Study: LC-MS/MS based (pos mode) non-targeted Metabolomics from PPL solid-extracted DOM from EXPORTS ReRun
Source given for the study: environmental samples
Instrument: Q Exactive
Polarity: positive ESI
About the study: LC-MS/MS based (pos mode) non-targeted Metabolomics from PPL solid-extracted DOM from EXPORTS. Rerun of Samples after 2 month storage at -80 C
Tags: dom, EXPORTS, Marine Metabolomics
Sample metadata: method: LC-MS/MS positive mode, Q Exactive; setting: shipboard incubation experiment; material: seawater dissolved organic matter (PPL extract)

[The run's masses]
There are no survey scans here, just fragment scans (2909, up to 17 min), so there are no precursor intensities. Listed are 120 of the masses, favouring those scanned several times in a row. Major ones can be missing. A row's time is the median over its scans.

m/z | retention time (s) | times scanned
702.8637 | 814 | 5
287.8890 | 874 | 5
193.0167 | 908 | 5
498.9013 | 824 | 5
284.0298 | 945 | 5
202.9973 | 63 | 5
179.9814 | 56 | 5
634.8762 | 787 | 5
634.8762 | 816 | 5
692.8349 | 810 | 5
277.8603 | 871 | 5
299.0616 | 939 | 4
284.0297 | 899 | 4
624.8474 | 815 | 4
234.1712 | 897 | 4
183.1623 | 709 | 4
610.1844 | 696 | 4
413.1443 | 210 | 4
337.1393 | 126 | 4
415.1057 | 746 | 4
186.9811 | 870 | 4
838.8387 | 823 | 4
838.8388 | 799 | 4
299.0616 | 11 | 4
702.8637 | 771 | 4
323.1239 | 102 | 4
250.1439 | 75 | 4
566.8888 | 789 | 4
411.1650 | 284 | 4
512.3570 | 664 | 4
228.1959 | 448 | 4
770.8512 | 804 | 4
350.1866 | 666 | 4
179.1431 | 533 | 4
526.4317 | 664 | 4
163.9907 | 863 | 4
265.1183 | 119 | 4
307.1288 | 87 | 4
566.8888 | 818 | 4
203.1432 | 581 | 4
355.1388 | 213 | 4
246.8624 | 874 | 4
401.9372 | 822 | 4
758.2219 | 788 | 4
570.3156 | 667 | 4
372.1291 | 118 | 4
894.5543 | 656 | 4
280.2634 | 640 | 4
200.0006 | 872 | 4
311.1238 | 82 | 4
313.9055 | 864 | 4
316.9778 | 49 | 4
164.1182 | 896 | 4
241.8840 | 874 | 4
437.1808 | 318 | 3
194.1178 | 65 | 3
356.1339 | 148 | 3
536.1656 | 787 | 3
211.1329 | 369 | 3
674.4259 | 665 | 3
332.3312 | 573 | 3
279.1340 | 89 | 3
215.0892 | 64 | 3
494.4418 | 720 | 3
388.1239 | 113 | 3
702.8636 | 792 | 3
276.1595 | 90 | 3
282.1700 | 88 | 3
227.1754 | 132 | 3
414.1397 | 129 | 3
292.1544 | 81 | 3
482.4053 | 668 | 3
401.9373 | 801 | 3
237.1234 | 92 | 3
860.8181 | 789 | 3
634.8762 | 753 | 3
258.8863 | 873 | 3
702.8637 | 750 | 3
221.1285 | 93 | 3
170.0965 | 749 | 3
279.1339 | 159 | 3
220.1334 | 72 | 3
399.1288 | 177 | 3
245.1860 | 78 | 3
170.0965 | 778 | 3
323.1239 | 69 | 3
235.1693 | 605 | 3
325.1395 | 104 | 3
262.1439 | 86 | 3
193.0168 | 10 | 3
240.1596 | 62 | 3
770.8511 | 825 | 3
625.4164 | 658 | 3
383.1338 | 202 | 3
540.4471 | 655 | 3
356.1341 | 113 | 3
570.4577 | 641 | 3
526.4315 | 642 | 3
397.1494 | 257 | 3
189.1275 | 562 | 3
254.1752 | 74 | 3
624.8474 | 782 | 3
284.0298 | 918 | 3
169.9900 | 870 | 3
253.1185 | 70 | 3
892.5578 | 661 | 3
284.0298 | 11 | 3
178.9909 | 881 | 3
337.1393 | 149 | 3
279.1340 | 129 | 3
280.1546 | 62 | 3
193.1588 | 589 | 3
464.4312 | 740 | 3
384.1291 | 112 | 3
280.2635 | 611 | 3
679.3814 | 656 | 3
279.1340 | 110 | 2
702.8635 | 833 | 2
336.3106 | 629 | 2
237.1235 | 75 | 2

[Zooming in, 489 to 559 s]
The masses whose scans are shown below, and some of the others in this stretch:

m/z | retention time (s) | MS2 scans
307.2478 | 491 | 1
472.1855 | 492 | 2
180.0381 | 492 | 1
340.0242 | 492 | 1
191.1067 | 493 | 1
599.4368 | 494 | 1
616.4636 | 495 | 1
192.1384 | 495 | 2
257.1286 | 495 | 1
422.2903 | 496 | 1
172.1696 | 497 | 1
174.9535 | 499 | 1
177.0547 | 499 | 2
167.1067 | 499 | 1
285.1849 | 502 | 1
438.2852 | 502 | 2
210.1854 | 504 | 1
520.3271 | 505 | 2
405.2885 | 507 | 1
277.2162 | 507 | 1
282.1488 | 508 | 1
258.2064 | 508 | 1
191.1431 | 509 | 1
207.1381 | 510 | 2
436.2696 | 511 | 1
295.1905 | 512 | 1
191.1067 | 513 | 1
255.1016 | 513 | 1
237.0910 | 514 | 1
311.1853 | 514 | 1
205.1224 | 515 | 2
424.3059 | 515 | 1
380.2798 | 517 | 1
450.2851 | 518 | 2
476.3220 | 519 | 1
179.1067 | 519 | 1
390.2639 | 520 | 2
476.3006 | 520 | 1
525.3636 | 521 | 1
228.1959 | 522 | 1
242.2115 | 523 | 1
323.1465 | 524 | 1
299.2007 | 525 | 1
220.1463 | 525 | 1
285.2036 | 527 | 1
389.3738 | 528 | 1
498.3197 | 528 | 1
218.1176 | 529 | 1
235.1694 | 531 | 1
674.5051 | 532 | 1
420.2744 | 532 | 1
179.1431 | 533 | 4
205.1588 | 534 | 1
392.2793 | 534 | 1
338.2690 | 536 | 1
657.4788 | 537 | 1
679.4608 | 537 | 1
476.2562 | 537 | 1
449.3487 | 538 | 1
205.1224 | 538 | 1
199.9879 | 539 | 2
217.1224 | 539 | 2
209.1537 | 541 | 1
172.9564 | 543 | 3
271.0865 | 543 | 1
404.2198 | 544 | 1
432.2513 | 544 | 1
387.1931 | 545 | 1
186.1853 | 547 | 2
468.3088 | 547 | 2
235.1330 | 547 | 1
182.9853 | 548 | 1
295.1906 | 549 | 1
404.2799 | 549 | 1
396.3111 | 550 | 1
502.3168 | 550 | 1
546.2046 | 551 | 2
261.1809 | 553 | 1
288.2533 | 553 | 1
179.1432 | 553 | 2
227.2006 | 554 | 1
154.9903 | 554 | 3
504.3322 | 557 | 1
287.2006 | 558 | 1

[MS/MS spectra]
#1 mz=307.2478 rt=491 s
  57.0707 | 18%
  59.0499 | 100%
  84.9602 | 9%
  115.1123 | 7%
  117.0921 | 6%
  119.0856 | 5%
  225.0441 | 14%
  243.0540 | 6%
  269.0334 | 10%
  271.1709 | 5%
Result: Ion C16H35O5+, likely [M+H]+ of C16H34O5; structure open. Estimated probability 0.95. Likely class: Organooxygen compounds.
Peak formulas, by exact mass: 119.0856 = C9H11+; 117.0921 = C6H13O2+; 115.1123 = C7H15O+; 59.0499 = C3H7O+; 57.0707 = C4H9+

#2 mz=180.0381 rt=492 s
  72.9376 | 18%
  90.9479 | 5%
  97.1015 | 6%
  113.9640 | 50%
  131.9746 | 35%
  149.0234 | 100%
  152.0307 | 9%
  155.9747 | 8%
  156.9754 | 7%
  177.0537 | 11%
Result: Reads as inorganic or metal-containing ion. Estimated probability 0.80.

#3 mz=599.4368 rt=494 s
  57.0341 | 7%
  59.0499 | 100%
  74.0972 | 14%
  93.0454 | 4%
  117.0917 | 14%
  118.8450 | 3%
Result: Likely PPG (10), CC(O)COC(C)COC(C)COC(C)COC(C)COC(C)COC(C)COC(C)COC(C)COC(C)CO or a close isomer (C30H62O11, [M+H]+). Estimated probability 0.85. Likely class: Organooxygen compounds.
Peak formulas, by exact mass: 117.0917 = C6H13O2+; 59.0499 = C3H7O+; 57.0341 = C3H5O+
Candidates for C30H62O11 [M+H]+, with the chance of each: PPG (10), CC(O)COC(C)COC(C)COC(C)COC(C)COC(C)COC(C)COC(C)COC(C)COC(C)CO, p=45%; CC(O)COC(C)COC(C)COC(C)COC(C)COCC(C)OCC(C)OCC(C)OCC(C)OCC(C)O, p=11%; not listed, p=44%

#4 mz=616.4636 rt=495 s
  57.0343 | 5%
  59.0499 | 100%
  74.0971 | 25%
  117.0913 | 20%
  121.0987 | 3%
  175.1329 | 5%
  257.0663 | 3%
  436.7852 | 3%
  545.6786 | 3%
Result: Appears at about the same time as scan 3, and the two masses fit one molecule, C30H62O11, as [M+H]+ there and [M+NH4]+ here. That would make the ion C30H66NO11+.
Peak formulas, by exact mass: 175.1329 = C9H19O3+; 117.0913 = C6H13O2+; 59.0499 = C3H7O+; 57.0343 = C3H5O+

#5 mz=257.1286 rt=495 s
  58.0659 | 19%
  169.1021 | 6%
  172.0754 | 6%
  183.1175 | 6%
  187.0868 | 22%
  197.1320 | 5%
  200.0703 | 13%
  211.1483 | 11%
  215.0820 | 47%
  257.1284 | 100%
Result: The ion is C15H17N2O2+. Estimated probability 1.00.
Peak formulas, by exact mass: 257.1284 = C15H17N2O2+ (precursor); 215.0820 = C12H11N2O2+ (C3H6 lost); 200.0703 = C12H10NO2+ (C3H7N lost); 187.0868 = C11H11N2O+ (C4H6O lost); 183.1175 = C14H15+ (CH2N2O2 lost); 172.0754 = C11H10NO+ (C4H7NO lost); 169.1021 = C13H13+ (C2H4N2O2 lost); 58.0659 = C3H8N+

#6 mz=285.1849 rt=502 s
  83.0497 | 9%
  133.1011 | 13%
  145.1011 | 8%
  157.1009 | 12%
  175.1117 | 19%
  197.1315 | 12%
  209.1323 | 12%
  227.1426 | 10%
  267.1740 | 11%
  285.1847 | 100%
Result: The ion is C19H25O2+. Estimated probability 1.00.
Peak formulas, by exact mass: 285.1847 = C19H25O2+ (precursor); 227.1426 = C16H19O+ (C3H6O lost); 209.1323 = C16H17+ (C3H8O2 lost); 175.1117 = C12H15O+; 157.1009 = C12H13+; 145.1011 = C11H13+; 133.1011 = C10H13+; 83.0497 = C5H7O+
Candidates, with the chance of each: Androsta-4,6-diene-3,17-dione, CC12CCC3C(C=CC4=CC(=O)CCC43C)C1CCC2=O as [M+H]+, p=25%; 6beta-hydroxyandrost-4-ene-3,17-dione, CC12CCC3C(CC(O)C4=CC(=O)CCC43C)C1CCC2=O as [M+H-H2O]+, p=4%; CC12CCC3C4(C)CCC(=O)C=C4CCC3(O)C1CCC2=O as [M+H-H2O]+, p=3%; not listed, p=68%

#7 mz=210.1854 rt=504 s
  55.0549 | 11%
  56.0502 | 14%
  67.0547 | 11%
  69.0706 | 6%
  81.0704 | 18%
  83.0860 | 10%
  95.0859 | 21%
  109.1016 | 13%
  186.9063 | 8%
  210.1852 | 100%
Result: The ion is C13H24NO+. Estimated probability 0.99.
Peak formulas, by exact mass: 210.1852 = C13H24NO+ (precursor); 109.1016 = C8H13+; 95.0859 = C7H11+; 83.0860 = C6H11+; 81.0704 = C6H9+; 69.0706 = C5H9+; 67.0547 = C5H7+; 56.0502 = C3H6N+; 55.0549 = C4H7+
Candidates for C13H25NO2 [M+H-H2O]+, with the chance of each: 13-aminotridec-8-enoic acid, NCCCCC=CCCCCCCC(=O)O, p=10%; not listed, p=90%

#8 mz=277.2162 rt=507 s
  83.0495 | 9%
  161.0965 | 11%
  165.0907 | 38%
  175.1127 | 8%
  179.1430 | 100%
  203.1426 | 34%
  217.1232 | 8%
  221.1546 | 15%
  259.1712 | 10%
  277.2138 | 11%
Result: The ion is C18H29O2+. Estimated probability 0.98.
Peak formulas, by exact mass: 277.2138 = C18H29O2+ (precursor); 221.1546 = C14H21O2+ (C4H8 lost); 203.1426 = C14H19O+ (C4H10O lost); 179.1430 = C12H19O+ (C6H10O lost); 175.1127 = C12H15O+; 165.0907 = C10H13O2+; 161.0965 = C11H13O+; 83.0495 = C5H7O+

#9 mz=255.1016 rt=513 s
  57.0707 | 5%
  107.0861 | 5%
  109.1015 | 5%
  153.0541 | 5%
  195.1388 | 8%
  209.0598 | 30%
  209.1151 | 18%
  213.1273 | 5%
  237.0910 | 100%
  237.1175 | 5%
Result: Ion C16H15O3+, likely [M+H]+ of C16H14O3; structure open. Estimated probability 0.92.
Peak formulas, by exact mass: 237.0910 = C16H13O2+ (H2O lost); 209.0598 = C14H9O2+ (C2H6O lost); 153.0541 = C8H9O3+; 107.0861 = C8H11+; 57.0707 = C4H9+

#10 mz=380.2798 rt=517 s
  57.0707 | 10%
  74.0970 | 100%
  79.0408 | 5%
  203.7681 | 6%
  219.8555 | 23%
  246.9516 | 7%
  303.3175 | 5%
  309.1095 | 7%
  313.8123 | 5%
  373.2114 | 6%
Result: The ion is C22H38NO4+. A better scan would help confirm this. Estimated probability 0.95.
Peak formulas, by exact mass: 74.0970 = C4H12N+; 57.0707 = C4H9+

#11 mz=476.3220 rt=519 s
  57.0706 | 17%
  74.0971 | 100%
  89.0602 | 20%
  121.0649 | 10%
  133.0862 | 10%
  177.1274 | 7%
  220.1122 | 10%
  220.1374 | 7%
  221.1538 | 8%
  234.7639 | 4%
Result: Ranked ion formulas (unconfirmed): C24H46NO8+, score 0.84. Assuming C24H46NO8+: fragment formulas: 221.1538 C14H21O2+, 220.1122 C16H14N+, 177.1274 C12H17O+, 133.0862 C6H13O3+, 121.0649 C8H9O+, 89.0602 C4H9O2+, 57.0706 C4H9+. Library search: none.

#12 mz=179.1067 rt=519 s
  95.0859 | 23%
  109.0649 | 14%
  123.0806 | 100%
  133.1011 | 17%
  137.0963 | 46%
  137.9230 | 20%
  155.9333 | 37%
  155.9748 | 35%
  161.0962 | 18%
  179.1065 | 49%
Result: The ion is C11H15O2+. Estimated probability 0.99.
Peak formulas, by exact mass: 179.1065 = C11H15O2+ (precursor); 161.0962 = C11H13O+ (H2O lost); 137.0963 = C9H13O+ (C2H2O lost); 133.1011 = C10H13+ (CH2O2 lost); 123.0806 = C8H11O+ (C3H4O lost); 109.0649 = C7H9O+ (C4H6O lost); 95.0859 = C7H11+ (C4H4O2 lost)

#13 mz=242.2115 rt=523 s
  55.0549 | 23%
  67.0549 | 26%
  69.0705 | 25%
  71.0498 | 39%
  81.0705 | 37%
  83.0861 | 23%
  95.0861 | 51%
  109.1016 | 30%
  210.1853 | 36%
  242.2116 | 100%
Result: The ion is C14H28NO2+. Estimated probability 1.00.
Peak formulas, by exact mass: 242.2116 = C14H28NO2+ (precursor); 210.1853 = C13H24NO+ (CH4O lost); 109.1016 = C8H13+; 95.0861 = C7H11+; 83.0861 = C6H11+; 81.0705 = C6H9+; 71.0498 = C4H7O+; 69.0705 = C5H9+; 67.0549 = C5H7+; 55.0549 = C4H7+

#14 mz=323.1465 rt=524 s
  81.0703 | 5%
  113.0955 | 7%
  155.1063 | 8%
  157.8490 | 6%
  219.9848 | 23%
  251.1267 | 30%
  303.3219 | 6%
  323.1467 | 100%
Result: Best ion formula, uncertain: C15H24NaO6+. A better scan would help confirm this. Estimated probability 0.87.
Peak formulas, by exact mass: 323.1467 = C15H24NaO6+ (precursor); 251.1267 = C12H20NaO4+ (C3H4O2 lost); 155.1063 = C9H15O2+; 113.0955 = C7H13O+; 81.0703 = C6H9+

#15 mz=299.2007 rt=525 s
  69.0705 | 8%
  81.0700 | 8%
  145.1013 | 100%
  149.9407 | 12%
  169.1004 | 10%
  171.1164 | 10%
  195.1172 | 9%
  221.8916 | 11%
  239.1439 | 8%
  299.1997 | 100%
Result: The ion is C20H27O2+. Estimated probability 0.93.
Peak formulas, by exact mass: 299.1997 = C20H27O2+ (precursor); 239.1439 = C17H19O+ (C3H8O lost); 195.1172 = C15H15+; 171.1164 = C13H15+; 145.1013 = C11H13+; 81.0700 = C6H9+; 69.0705 = C5H9+
Candidates for C20H26O2 [M+H]+, with the chance of each: CCC12CCC3C(C=CC4=CC(=O)CCC43C)C1CCC2=O, p=14%; CCC1CCc2cc(C3CCC4(COC(=O)C4)C3)ccc2C1, p=4%; not listed, p=82%

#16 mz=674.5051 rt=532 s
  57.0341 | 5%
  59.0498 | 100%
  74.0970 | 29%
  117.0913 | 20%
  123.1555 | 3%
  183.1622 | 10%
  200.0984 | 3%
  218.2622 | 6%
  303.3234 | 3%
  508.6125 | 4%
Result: The ion is C33H72NO12+. Estimated probability 0.97. Likely class: Organooxygen compounds.
Peak formulas, by exact mass: 117.0913 = C6H13O2+; 59.0498 = C3H7O+; 57.0341 = C3H5O+

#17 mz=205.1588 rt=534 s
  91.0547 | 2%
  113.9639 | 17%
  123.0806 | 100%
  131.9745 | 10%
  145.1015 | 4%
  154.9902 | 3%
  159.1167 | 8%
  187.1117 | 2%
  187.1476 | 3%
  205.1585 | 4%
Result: The ion is C14H21O+. Estimated probability 1.00.
Peak formulas, by exact mass: 205.1585 = C14H21O+ (precursor); 159.1167 = C12H15+ (C2H6O lost); 145.1015 = C11H13+ (C3H8O lost); 123.0806 = C8H11O+ (C6H10 lost)

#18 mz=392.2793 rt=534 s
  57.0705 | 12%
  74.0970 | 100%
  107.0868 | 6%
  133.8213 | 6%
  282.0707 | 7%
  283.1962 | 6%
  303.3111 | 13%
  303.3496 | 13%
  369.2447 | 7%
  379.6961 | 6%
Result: Ion C23H38NO4+, likely [M+H]+ of C23H37NO4; structure open. Estimated probability 0.72.
Peak formulas, by exact mass: 107.0868 = C8H11+; 74.0970 = C4H12N+; 57.0705 = C4H9+
Candidates for C23H37NO4 [M+H]+, with the chance of each: CCN(CC)C(=O)C1CCC2C3CCC(=O)C(C)(CCC(=O)O)C3CCC12C, p=38%; methyl 4-[11-(butylamino)-11-oxoundecoxy]benzoate, CCCCNC(=O)CCCCCCCCCCOc1ccc(C(=O)OC)cc1, p=26%; not listed, p=36%

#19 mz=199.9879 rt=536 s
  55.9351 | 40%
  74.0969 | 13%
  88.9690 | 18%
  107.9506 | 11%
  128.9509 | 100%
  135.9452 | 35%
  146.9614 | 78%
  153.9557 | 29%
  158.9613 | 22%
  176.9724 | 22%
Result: Reads as inorganic or metal-containing ion. Estimated probability 0.80.

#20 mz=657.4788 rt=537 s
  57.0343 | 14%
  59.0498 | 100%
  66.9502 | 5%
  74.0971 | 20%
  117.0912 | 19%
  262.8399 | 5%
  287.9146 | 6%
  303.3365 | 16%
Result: C33H68O12, seen as [M+H]+; assigned to PPG (11), CC(O)COC(C)COC(C)COC(C)COC(C)COC(C)COC(C)COC(C)COC(C)COC(C)COC(C)CO. Estimated probability 0.95. Likely class: Organooxygen compounds.
Peak formulas, by exact mass: 117.0912 = C6H13O2+; 59.0498 = C3H7O+; 57.0343 = C3H5O+
Candidates for C33H68O12 [M+H]+, with the chance of each: PPG (11), CC(O)COC(C)COC(C)COC(C)COC(C)COC(C)COC(C)COC(C)COC(C)COC(C)COC(C)CO, p=95%; not listed, p=5%

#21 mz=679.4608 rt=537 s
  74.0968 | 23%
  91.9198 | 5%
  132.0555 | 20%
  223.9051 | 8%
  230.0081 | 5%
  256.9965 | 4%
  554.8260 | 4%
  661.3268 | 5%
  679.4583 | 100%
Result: Elutes with scan 20, and the two masses fit one molecule, C33H68O12, as [M+H]+ there and [M+Na]+ here. That would make the ion C33H68NaO12+.

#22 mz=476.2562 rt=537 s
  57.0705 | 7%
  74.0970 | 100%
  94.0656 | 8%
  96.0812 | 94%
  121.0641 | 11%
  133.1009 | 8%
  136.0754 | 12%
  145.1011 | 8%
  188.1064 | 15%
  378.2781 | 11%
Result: Small ions: 145.1011 C11H13+, 96.0812 C6H10N+, 94.0656 C6H8N+, 74.0970 C4H12N+, 57.0705 C4H9+. No formula scored well. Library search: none.

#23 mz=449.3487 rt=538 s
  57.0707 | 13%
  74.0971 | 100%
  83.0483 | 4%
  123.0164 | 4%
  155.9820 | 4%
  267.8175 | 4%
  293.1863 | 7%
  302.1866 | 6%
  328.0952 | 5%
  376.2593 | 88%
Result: Ranked ion formulas (unconfirmed): C25H45N4O3+, score 0.52. Top candidate: [M+H]+ of C25H44N4O3. Assuming C25H45N4O3+: fragment formulas: 376.2593 C21H34N3O3+, 293.1863 C16H25N2O3+, 74.0971 C4H12N+, 57.0707 C4H9+. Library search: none.

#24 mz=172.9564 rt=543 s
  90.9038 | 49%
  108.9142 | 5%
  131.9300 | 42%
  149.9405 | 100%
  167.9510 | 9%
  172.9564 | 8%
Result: Reads as inorganic or metal-containing ion. Estimated probability 0.80.

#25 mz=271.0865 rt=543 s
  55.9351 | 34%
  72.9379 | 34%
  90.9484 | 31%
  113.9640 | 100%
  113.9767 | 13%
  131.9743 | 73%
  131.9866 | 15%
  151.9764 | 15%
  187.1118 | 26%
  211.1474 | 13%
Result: Likely iron adduct ion: FeC11H21NO3+. Estimated probability 0.87.

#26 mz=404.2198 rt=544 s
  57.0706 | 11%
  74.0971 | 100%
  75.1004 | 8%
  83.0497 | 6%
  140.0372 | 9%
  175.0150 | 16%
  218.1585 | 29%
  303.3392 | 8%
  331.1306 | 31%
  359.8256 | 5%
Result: Small ions: 83.0497 C5H7O+, 74.0971 C4H12N+. No formula scored well. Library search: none.

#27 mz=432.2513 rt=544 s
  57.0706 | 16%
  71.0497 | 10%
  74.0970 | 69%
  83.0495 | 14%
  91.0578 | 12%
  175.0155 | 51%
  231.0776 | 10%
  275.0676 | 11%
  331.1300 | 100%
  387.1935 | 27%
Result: Losses from the precursor: C2H7N to 387.1935. Small ions: 83.0495 C5H7O+, 74.0970 C4H12N+, 71.0497 C4H7O+. No formula scored well. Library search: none.

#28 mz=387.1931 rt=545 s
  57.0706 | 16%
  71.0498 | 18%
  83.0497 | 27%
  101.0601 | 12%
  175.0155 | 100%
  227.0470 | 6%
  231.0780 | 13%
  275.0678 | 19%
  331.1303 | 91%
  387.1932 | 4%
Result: Best ion formula, uncertain: C21H27N2O5+. Estimated probability 0.75.
Peak formulas, by exact mass: 387.1932 = C21H27N2O5+ (precursor); 331.1303 = C17H19N2O5+ (C4H8 lost); 275.0678 = C13H11N2O5+; 231.0780 = C12H11N2O3+; 101.0601 = C5H9O2+; 83.0497 = C5H7O+; 71.0498 = C4H7O+; 57.0706 = C4H9+

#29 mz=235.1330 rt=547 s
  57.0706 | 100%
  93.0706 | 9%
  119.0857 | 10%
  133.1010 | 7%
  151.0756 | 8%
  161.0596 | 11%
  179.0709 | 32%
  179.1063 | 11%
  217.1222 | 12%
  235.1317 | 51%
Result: Losses from the precursor: H2O to 217.1222, C4H8 to 179.0709. Small ions: 151.0756 C9H11O2+, 133.1010 C10H13+, 119.0857 C9H11+. No formula scored well. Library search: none.

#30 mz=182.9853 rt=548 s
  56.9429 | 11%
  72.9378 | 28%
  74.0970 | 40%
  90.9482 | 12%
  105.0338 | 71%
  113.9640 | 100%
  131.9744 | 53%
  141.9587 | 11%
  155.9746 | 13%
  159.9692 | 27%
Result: Reads as inorganic or metal-containing ion. Estimated probability 0.80.

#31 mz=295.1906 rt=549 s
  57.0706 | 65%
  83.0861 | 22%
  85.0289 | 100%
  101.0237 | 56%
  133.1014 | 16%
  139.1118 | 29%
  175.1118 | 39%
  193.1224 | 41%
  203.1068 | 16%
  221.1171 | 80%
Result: Ion C17H27O4+, likely [M+H]+ of C17H26O4; structure open. Estimated probability 0.88.
Peak formulas, by exact mass: 221.1171 = C13H17O3+ (C4H10O lost); 193.1224 = C12H17O2+; 175.1118 = C12H15O+; 139.1118 = C9H15O+; 133.1014 = C10H13+; 101.0237 = C4H5O3+; 85.0289 = C4H5O2+; 83.0861 = C6H11+; 57.0706 = C4H9+

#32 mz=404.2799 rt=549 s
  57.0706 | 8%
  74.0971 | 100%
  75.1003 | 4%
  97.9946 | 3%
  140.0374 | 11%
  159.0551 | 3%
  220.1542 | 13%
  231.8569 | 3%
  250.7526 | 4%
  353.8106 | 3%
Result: Best ion formula, uncertain: C24H38NO4+. Another ion of the same compound would help confirm this. Estimated probability 0.68.
Peak formulas, by exact mass: 220.1542 = C10H22NO4+; 74.0971 = C4H12N+; 57.0706 = C4H9+

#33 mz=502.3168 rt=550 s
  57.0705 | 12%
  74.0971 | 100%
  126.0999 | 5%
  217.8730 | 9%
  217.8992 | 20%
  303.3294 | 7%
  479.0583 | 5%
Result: Small ions: 74.0971 C4H12N+. Ranked ion formulas (unconfirmed): C29H44NO6+, score 0.10. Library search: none.

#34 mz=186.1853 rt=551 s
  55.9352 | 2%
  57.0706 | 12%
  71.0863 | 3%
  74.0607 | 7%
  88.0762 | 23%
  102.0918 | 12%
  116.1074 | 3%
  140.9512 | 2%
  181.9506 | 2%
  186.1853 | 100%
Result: Likely undecanamide, CCCCCCCCCCC(N)=O or a close isomer (C11H23NO, [M+H]+). Estimated probability 0.73. Likely class: Fatty Acyls.
Peak formulas, by exact mass: 186.1853 = C11H24NO+ (precursor); 116.1074 = C6H14NO+ (C5H10 lost); 102.0918 = C5H12NO+ (C6H12 lost); 88.0762 = C4H10NO+ (C7H14 lost); 74.0607 = C3H8NO+; 71.0863 = C5H11+; 57.0706 = C4H9+

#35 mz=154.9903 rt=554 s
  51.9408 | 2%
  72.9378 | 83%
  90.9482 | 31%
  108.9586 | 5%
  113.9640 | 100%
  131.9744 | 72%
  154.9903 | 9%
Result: Reads as inorganic or metal-containing ion. Estimated probability 0.80.

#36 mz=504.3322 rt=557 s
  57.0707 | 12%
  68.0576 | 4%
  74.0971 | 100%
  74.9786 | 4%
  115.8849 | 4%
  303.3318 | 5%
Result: Best ion formula, uncertain: C29H46NO6+. A better scan would help confirm this. Estimated probability 0.83.
Peak formulas, by exact mass: 74.0971 = C4H12N+; 57.0707 = C4H9+

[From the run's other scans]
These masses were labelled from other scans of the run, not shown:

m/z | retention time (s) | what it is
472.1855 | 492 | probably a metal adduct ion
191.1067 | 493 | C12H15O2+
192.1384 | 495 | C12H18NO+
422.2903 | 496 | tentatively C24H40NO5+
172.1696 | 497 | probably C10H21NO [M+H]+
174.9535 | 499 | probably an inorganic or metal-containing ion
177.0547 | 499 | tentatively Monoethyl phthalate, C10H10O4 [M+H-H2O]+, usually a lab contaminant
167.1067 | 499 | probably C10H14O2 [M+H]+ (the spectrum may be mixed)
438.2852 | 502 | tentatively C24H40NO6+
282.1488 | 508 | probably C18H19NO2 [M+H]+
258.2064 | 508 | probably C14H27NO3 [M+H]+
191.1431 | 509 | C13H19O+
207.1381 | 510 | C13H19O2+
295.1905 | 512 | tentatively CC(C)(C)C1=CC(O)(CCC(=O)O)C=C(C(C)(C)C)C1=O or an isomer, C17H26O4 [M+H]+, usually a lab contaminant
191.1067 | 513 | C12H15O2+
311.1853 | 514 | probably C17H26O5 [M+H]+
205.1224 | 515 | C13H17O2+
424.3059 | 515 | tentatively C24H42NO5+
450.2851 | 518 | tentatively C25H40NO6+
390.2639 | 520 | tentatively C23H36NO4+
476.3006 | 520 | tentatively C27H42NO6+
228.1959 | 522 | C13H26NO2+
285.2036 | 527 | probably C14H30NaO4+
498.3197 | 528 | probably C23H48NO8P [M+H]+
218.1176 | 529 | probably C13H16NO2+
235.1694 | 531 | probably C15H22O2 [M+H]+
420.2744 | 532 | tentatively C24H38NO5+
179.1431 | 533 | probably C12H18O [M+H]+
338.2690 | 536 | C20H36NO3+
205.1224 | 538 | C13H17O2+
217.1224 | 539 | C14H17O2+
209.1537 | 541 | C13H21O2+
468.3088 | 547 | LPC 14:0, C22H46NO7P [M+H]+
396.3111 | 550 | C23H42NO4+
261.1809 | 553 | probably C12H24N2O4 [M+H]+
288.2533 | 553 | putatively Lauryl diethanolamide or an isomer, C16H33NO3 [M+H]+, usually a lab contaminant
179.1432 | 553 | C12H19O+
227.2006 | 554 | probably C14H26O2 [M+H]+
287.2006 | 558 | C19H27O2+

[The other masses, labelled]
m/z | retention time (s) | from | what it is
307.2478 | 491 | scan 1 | probably C16H34O5 [M+H]+
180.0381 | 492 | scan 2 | probably an inorganic or metal-containing ion
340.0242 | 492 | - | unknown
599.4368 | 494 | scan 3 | likely PPG (10) or an isomer, C30H62O11 [M+H]+, usually a lab contaminant
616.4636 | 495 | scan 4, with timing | probably [M+NH4]+ of the molecule that gives 599.4368 (likely PPG (10) or an isomer), usually a lab contaminant
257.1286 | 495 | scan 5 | C15H17N2O2+
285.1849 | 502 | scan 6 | C19H25O2+
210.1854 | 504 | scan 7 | C13H24NO+
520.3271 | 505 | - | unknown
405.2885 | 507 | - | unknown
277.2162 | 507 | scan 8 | C18H29O2+
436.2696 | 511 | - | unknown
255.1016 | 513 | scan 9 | probably C16H14O3 [M+H]+
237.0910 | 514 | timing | probably [M+H-H2O]+ of the molecule that gives 255.1016 (C16H14O3)
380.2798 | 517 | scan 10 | probably C22H38NO4+
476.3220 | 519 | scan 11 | unknown
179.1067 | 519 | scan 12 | C11H15O2+
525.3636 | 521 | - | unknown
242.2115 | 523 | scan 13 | C14H28NO2+
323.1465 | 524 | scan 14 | tentatively C15H24NaO6+
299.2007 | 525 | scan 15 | C20H27O2+
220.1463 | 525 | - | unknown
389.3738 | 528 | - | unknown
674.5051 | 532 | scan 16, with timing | probably [M+NH4]+ of the molecule that gives 657.4788 (PPG (11)), usually a lab contaminant
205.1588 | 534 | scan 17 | C14H21O+
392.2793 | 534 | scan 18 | probably C23H37NO4 [M+H]+
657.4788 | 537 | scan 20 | PPG (11), C33H68O12 [M+H]+, usually a lab contaminant
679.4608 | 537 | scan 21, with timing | probably [M+Na]+ of the molecule that gives 657.4788 (PPG (11)), usually a lab contaminant
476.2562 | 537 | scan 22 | unknown
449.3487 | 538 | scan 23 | unknown
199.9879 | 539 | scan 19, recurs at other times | probably an inorganic or metal-containing ion (perhaps background, or a peak's tail)
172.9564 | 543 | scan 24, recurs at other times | probably an inorganic or metal-containing ion (perhaps background, or a peak's tail)
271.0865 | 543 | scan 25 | probably an iron adduct ion
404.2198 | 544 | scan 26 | unknown
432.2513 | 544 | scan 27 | unknown
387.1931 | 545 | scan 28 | tentatively C21H27N2O5+
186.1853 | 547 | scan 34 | likely undecanamide or an isomer, C11H23NO [M+H]+
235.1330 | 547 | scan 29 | unknown
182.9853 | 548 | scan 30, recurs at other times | probably an inorganic or metal-containing ion (perhaps background, or a peak's tail)
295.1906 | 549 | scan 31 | probably C17H26O4 [M+H]+
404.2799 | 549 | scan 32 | tentatively C24H38NO4+
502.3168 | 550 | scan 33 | unknown
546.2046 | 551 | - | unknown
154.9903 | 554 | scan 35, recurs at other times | probably an inorganic or metal-containing ion (perhaps background, or a peak's tail)
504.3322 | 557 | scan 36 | tentatively C29H46NO6+

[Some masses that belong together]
- At 494 s, 2 masses probably come from one molecule, likely PPG (10) or an isomer (C30H62O11), usually a lab contaminant: 599.4368 [M+H]+ and 616.4636 [M+NH4]+.
- At 513 s, 2 masses probably come from one molecule, C16H14O3: 255.1016 [M+H]+ and 237.0910 [M+H-H2O]+.
- At 537 s, 3 masses probably come from one molecule, PPG (11) (C33H68O12), usually a lab contaminant: 657.4788 [M+H]+, 679.4608 [M+Na]+ and 674.5051 [M+NH4]+.